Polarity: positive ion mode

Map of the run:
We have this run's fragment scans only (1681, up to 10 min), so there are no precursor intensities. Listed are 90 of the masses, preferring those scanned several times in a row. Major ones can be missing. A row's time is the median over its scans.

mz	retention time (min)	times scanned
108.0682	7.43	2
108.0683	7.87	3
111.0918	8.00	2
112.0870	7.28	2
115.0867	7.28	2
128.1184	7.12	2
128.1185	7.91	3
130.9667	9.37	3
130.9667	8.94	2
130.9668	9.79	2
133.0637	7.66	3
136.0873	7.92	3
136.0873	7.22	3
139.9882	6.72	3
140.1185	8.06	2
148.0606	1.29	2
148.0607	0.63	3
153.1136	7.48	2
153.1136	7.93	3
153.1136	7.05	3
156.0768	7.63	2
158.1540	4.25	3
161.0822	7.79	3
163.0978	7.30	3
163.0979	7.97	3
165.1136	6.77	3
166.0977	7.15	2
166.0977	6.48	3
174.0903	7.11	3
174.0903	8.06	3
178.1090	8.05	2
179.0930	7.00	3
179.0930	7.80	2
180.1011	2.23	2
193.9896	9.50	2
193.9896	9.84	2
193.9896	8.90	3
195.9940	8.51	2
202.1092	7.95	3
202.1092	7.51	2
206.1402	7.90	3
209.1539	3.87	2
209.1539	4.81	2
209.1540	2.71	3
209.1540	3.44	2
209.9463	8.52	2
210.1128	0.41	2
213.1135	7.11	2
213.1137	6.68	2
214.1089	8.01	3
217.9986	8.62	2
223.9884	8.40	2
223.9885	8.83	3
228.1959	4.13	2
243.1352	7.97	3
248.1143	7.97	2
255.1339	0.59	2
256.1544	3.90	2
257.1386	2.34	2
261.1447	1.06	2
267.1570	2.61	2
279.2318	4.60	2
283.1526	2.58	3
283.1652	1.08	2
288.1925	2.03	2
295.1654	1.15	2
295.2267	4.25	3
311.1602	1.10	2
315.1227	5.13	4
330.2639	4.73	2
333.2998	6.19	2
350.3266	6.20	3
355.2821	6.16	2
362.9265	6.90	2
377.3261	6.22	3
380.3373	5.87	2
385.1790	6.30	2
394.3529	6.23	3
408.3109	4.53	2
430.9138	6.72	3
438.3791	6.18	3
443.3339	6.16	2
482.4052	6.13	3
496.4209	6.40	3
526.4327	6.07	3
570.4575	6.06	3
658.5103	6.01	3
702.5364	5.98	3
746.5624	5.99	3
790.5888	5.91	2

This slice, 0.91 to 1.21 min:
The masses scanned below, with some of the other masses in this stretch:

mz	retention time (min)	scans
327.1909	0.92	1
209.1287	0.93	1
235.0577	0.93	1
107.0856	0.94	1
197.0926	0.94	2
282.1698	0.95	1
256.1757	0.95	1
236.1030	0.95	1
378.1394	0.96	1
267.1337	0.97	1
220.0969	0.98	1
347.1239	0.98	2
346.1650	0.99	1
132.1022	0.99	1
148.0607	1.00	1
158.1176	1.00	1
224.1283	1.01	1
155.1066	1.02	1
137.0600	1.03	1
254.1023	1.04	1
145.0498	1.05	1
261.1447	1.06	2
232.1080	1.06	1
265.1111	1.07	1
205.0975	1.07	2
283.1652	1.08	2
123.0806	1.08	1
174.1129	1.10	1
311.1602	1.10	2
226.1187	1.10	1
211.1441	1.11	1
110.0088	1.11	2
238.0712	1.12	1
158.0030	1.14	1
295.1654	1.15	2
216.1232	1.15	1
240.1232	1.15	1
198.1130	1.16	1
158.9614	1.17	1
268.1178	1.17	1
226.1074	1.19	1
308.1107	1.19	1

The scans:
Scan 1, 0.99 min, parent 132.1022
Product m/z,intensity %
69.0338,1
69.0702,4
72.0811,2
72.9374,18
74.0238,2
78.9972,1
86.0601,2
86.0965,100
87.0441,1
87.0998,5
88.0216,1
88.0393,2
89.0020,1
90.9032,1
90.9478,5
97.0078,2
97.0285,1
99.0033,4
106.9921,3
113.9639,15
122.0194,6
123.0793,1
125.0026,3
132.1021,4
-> Likely formula C6H13NO2 ([M+H]+, ion C6H14NO2+). (p = 0.99). Likely class: Carboxylic acids and derivatives.
Candidates for C6H13NO2 [M+H]+, with the chance of each: Leucine, CC(C)CC(N)C(=O)O, p=0.23; Isoleucine, CCC(C)C(N)C(=O)O, p=0.12; Norleucine, CCCCC(N)C(=O)O, p=0.05; none of these, p=0.60
Fragment ions: 69.0702 = C5H9+ (CH5NO2 lost); 86.0965 = C5H12N+ (CH2O2 lost); 132.1021 = C6H14NO2+ (precursor)

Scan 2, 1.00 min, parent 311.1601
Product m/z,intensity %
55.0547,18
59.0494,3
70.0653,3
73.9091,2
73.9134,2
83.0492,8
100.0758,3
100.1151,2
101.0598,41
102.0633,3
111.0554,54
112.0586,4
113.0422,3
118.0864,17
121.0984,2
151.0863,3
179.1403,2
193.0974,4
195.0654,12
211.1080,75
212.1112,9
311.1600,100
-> Best ion formula, uncertain: C15H23N2O5+. A better scan would help confirm this. (p = 0.72).
Fragment ions: 55.0547 = C4H7+; 70.0653 = C4H8N+; 83.0492 = C5H7O+; 101.0598 = C5H9O2+; 111.0554 = C5H7N2O+; 118.0864 = C5H12NO2+; 151.0863 = C8H11N2O+; 193.0974 = C10H13N2O2+; 195.0654 = C10H11O4+; 211.1080 = C10H15N2O3+; 311.1600 = C15H23N2O5+ (precursor)

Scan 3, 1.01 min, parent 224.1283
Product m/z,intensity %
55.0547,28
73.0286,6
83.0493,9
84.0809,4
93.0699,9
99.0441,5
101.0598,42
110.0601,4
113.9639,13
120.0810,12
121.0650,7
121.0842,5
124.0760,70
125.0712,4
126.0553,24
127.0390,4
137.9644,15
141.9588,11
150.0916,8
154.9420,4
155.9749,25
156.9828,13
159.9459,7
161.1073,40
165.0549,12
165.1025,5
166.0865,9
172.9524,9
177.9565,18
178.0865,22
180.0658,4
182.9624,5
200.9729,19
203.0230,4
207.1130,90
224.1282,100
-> The ion is C12H18NO3+.

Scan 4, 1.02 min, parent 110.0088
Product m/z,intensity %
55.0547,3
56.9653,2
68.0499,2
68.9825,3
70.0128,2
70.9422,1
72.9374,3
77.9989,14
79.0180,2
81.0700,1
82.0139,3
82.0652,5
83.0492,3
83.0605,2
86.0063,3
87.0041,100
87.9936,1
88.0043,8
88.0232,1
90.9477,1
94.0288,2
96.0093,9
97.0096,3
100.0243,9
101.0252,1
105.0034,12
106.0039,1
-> Probably not a sample metabolite as such: magnesium adduct ion, MgC3H4NO2+. (p = 0.94)

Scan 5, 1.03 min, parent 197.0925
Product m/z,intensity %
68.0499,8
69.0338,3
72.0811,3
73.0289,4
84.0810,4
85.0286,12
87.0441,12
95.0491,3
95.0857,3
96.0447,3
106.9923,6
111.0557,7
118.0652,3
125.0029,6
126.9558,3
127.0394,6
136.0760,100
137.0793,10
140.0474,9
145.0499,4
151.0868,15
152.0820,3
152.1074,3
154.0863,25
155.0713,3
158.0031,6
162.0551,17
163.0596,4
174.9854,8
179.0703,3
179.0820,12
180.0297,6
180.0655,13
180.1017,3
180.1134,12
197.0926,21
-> The ion is C9H13N2O3+. (p = 0.99).
Fragment ions: 68.0499 = C4H6N+; 84.0810 = C5H10N+; 85.0286 = C4H5O2+; 87.0441 = C4H7O2+; 111.0557 = C5H7N2O+ (C4H6O2 lost); 127.0394 = C6H7O3+ (C3H6N2 lost); 136.0760 = C8H10NO+ (CH3NO2 lost); 151.0868 = C8H11N2O+ (CH2O2 lost); 154.0863 = C8H12NO2+ (HNCO lost); 162.0551 = C9H8NO2+ (H2O + NH3 lost); 179.0820 = C9H11N2O2+ (H2O lost); 180.0655 = C9H10NO3+ (NH3 lost); 197.0926 = C9H13N2O3+ (precursor)

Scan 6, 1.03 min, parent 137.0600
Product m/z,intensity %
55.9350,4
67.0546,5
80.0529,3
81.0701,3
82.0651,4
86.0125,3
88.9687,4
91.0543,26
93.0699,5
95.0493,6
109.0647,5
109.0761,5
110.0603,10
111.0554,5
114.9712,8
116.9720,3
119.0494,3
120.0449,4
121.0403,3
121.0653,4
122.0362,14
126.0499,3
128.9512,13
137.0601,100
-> The ion is C8H9O2+.

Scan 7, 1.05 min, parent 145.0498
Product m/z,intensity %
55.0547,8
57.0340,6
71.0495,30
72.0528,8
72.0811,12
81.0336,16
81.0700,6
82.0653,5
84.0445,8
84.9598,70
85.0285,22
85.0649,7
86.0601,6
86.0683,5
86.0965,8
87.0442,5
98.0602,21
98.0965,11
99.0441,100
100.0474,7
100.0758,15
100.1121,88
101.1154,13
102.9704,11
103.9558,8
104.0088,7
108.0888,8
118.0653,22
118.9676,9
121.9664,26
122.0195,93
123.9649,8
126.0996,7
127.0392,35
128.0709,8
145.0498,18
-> The ion is C6H9O4+. Some main peaks are unassigned, so the spectrum may be mixed.

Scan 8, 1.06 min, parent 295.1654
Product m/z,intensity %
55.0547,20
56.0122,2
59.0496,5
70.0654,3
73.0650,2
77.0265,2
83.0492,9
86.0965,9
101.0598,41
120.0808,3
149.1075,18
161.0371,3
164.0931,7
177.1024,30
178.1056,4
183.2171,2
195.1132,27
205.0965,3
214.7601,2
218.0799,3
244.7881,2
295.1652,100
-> The ion is C15H23N2O4+. (p = 0.95).
Fragment ions: 55.0547 = C4H7+; 56.0122 = C2H2NO+; 59.0496 = C3H7O+; 70.0654 = C4H8N+; 73.0650 = C4H9O+; 83.0492 = C5H7O+; 86.0965 = C5H12N+; 101.0598 = C5H9O2+; 120.0808 = C8H10N+; 149.1075 = C9H13N2+; 177.1024 = C10H13N2O+; 195.1132 = C10H15N2O2+; 205.0965 = C11H13N2O2+ (C4H10O2 lost); 295.1652 = C15H23N2O4+ (precursor)

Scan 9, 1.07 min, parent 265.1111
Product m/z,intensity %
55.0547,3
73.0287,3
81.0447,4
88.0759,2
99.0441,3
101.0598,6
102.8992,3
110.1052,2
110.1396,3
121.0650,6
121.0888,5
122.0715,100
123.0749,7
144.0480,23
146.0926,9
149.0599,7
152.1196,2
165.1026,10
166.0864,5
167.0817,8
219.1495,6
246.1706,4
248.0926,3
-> Best ion formula, uncertain: C12H17N4OS+. (p = 0.87). Likely class: Diazines. A better scan would help confirm this.
Fragment ions: 81.0447 = C4H5N2+; 121.0650 = C8H9O+; 122.0715 = C6H8N3+; 144.0480 = C6H10NOS+; 165.1026 = C9H13N2O+

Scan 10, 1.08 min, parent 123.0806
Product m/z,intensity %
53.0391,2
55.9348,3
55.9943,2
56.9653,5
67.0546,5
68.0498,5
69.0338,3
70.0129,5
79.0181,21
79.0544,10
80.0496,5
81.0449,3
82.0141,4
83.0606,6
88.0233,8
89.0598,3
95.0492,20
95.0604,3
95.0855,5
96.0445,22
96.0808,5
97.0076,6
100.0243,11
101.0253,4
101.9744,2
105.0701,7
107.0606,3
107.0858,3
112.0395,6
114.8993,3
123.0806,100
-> Likely formula C8H10O ([M+H]+, ion C8H11O+).

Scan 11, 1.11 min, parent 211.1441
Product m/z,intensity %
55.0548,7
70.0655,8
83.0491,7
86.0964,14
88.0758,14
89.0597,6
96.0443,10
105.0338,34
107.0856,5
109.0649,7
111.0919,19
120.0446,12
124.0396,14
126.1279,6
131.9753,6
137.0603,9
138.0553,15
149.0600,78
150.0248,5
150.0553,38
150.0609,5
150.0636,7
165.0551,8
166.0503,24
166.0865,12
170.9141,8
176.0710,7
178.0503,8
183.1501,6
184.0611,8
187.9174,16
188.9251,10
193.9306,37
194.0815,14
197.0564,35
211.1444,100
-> Likely formula C11H15NO2 ([M+NH4]+, ion C11H19N2O2+). Some main peaks are unassigned, so the spectrum may be mixed.

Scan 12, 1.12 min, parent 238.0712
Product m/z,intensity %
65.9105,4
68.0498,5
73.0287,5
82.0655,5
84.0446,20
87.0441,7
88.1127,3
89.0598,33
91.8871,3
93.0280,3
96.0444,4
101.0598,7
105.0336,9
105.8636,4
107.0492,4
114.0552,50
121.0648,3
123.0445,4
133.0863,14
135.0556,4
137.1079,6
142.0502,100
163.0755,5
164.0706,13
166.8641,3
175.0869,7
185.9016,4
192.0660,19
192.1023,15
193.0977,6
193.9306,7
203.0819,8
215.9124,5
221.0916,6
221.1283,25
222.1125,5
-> [M+H]+ of C11H11NO5; a weak lead is O=C(CN1C(=O)CCC1C(=O)O)c1ccco1 or something close to it. (p = 0.51). Likely class: Carboxylic acids and derivatives. A better scan would help confirm this.
Candidates for C11H11NO5 [M+H]+, with the chance of each: O=C(CN1C(=O)CCC1C(=O)O)c1ccco1, p=0.39; none of these, p=0.61
Fragment ions: 68.0498 = C4H6N+; 73.0287 = C3H5O2+; 82.0655 = C5H8N+; 84.0446 = C4H6NO+; 87.0441 = C4H7O2+; 101.0598 = C5H9O2+; 105.0336 = C7H5O+; 114.0552 = C5H8NO2+; 142.0502 = C6H8NO3+ (C5H4O2 lost); 163.0755 = C10H11O2+ (CHNO3 lost); 164.0706 = C9H10NO2+ (C2H2O3 lost); 192.0660 = C10H10NO3+ (CH2O2 lost)

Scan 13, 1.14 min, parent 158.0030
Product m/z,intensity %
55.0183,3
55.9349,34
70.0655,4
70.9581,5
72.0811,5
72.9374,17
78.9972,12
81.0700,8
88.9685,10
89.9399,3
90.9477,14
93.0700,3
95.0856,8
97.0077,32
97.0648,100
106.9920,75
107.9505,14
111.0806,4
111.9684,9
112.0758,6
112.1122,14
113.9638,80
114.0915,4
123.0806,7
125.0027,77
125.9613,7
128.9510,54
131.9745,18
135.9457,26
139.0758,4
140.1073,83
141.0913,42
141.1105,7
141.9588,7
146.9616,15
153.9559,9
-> Probably not a sample metabolite as such: iron adduct ion, FeC5H10O2+. (p = 0.97)

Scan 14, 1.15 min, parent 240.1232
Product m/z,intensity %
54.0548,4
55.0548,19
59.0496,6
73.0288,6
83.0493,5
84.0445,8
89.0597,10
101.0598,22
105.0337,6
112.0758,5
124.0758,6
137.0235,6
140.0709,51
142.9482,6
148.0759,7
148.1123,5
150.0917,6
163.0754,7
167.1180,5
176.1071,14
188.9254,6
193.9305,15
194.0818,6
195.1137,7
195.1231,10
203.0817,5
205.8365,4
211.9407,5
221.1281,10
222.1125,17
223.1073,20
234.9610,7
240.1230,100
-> Best ion formula, uncertain: C12H18NO4+. (p = 0.82).
Fragment ions: 55.0548 = C4H7+; 59.0496 = C3H7O+; 73.0288 = C3H5O2+; 83.0493 = C5H7O+; 84.0445 = C4H6NO+; 89.0597 = C4H9O2+; 101.0598 = C5H9O2+; 105.0337 = C7H5O+; 112.0758 = C6H10NO+; 124.0758 = C7H10NO+; 137.0235 = C7H5O3+; 140.0709 = C7H10NO2+; 148.0759 = C9H10NO+ (C3H8O3 lost); 148.1123 = C10H14N+ (C2H4O4 lost); 150.0917 = C9H12NO+ (C3H6O3 lost); 163.0754 = C10H11O2+ (C2H7NO2 lost); 176.1071 = C11H14NO+ (CH2O2 + H2O lost); 194.0818 = C10H12NO3+ (C2H6O lost); 222.1125 = C12H16NO3+ (H2O lost); 240.1230 = C12H18NO4+ (precursor)

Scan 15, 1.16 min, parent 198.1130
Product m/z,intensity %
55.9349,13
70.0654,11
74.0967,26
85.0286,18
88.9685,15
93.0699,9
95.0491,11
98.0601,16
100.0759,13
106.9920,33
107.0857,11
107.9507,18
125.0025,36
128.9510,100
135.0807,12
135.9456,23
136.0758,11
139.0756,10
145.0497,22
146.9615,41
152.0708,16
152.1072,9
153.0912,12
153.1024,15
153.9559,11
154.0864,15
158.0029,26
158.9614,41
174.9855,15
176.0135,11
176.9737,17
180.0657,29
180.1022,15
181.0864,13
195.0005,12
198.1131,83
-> The ion is C10H16NO3+. A better scan would help confirm this. Some main peaks are unassigned, so the spectrum may be mixed.

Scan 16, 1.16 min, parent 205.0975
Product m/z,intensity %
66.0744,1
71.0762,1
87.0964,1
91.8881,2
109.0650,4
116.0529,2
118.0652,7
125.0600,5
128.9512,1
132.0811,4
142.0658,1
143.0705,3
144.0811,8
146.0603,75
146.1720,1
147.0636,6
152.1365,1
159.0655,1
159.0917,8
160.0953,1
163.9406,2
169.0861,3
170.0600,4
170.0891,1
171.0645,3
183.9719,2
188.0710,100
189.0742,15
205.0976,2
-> C11H12N2O2, seen as [M+H]+. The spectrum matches Tryptophan, NC(Cc1c[nH]c2ccccc12)C(=O)O (MSI level 2). Ambiguous: O=C(O)CNCc1c[nH]c2ccccc12 fits too. (Organoheterocyclic compounds > Indoles and derivatives).
Fragment ions: 118.0652 = C8H8N+ (C3H5NO2 lost); 132.0811 = C9H10N+ (C2H3NO2 lost); 142.0658 = C10H8N+ (CH5NO2 lost); 144.0811 = C10H10N+ (CH3NO2 lost); 146.0603 = C9H8NO+ (C2H5NO lost); 159.0917 = C10H11N2+ (CH2O2 lost); 170.0600 = C11H8NO+ (H2O + NH3 lost); 188.0710 = C11H10NO2+ (NH3 lost); 205.0976 = C11H13N2O2+ (precursor)

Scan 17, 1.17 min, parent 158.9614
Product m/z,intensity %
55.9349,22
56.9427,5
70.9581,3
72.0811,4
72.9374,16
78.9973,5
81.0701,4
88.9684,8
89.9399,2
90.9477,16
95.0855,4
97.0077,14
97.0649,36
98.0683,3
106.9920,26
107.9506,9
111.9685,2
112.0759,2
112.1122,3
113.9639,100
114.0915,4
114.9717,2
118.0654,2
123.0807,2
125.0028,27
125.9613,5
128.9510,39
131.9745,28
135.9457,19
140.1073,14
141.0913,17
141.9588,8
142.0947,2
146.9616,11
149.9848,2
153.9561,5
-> Reads as salt cluster ion. (p = 0.80)

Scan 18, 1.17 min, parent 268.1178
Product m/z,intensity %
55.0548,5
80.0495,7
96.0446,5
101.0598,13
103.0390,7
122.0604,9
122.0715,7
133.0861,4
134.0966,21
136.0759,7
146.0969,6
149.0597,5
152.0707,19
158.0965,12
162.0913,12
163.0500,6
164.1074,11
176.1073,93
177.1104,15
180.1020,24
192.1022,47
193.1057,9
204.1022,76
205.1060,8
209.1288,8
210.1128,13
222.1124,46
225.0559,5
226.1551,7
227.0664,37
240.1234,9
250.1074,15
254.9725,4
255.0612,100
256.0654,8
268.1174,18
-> The ion is C13H18NO5+. (p = 0.99).
Fragment ions: 55.0548 = C4H7+; 80.0495 = C5H6N+; 96.0446 = C5H6NO+; 101.0598 = C5H9O2+; 103.0390 = C4H7O3+; 122.0604 = C7H8NO+; 133.0861 = C6H13O3+; 134.0966 = C9H12N+; 136.0759 = C8H10NO+; 146.0969 = C10H12N+; 149.0597 = C9H9O2+; 152.0707 = C8H10NO2+; 158.0965 = C11H12N+; 162.0913 = C10H12NO+; 164.1074 = C10H14NO+; 176.1073 = C11H14NO+ (C2H4O4 lost); 180.1020 = C10H14NO2+ (C3H4O3 lost); 192.1022 = C11H14NO2+ (C2H4O3 lost); 204.1022 = C12H14NO2+ (CH2O2 + H2O lost); 210.1128 = C11H16NO3+ (C2H2O2 lost); 222.1124 = C12H16NO3+ (CH2O2 lost); 240.1234 = C12H18NO4+ (CO lost); 250.1074 = C13H16NO4+ (H2O lost); 268.1174 = C13H18NO5+ (precursor)

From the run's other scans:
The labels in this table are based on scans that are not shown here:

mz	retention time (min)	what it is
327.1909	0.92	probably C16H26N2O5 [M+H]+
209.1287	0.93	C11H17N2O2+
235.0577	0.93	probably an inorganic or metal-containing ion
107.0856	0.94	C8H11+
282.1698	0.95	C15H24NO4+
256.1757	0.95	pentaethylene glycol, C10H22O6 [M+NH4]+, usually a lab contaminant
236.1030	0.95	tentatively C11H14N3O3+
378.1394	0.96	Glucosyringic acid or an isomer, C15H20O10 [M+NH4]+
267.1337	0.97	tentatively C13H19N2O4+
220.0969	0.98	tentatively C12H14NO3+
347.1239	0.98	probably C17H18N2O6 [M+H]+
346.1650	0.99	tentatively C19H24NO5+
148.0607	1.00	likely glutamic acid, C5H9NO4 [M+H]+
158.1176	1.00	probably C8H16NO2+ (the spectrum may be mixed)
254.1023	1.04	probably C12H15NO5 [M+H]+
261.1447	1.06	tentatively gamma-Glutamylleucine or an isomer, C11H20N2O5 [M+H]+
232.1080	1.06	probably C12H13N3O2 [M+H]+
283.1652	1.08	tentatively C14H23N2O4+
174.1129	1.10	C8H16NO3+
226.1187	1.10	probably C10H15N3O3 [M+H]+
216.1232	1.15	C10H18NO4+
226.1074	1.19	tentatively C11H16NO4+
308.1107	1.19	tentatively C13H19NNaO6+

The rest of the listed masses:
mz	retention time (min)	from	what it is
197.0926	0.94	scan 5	C9H13N2O3+
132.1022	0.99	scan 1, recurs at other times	probably C6H13NO2 [M+H]+ (perhaps background, or a peak's tail)
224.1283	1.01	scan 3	probably C12H18NO3+
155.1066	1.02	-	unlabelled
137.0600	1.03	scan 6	probably C8H9O2+
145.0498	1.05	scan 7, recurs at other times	probably C6H9O4+ (the spectrum may be mixed) (perhaps background, or a peak's tail)
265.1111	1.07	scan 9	tentatively C12H17N4OS+
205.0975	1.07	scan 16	putatively Tryptophan or an isomer, C11H12N2O2 [M+H]+
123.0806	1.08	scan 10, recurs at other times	probably C8H10O [M+H]+ (perhaps background, or a peak's tail)
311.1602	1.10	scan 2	tentatively C15H23N2O5+
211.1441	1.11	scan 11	probably C11H15NO2 [M+NH4]+ (the spectrum may be mixed)
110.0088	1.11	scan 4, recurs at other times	probably a magnesium adduct ion (perhaps background, or a peak's tail)
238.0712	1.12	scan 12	tentatively O=C(CN1C(=O)CCC1C(=O)O)c1ccco1 or an isomer, C11H11NO5 [M+H]+
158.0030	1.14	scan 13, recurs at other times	probably an iron adduct ion (perhaps background, or a peak's tail)
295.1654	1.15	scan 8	C15H23N2O4+
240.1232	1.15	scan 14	tentatively C12H18NO4+
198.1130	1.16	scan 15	probably C10H16NO3+ (the spectrum may be mixed)
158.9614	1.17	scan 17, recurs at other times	probably a salt cluster ion (perhaps background, or a peak's tail)
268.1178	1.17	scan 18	C13H18NO5+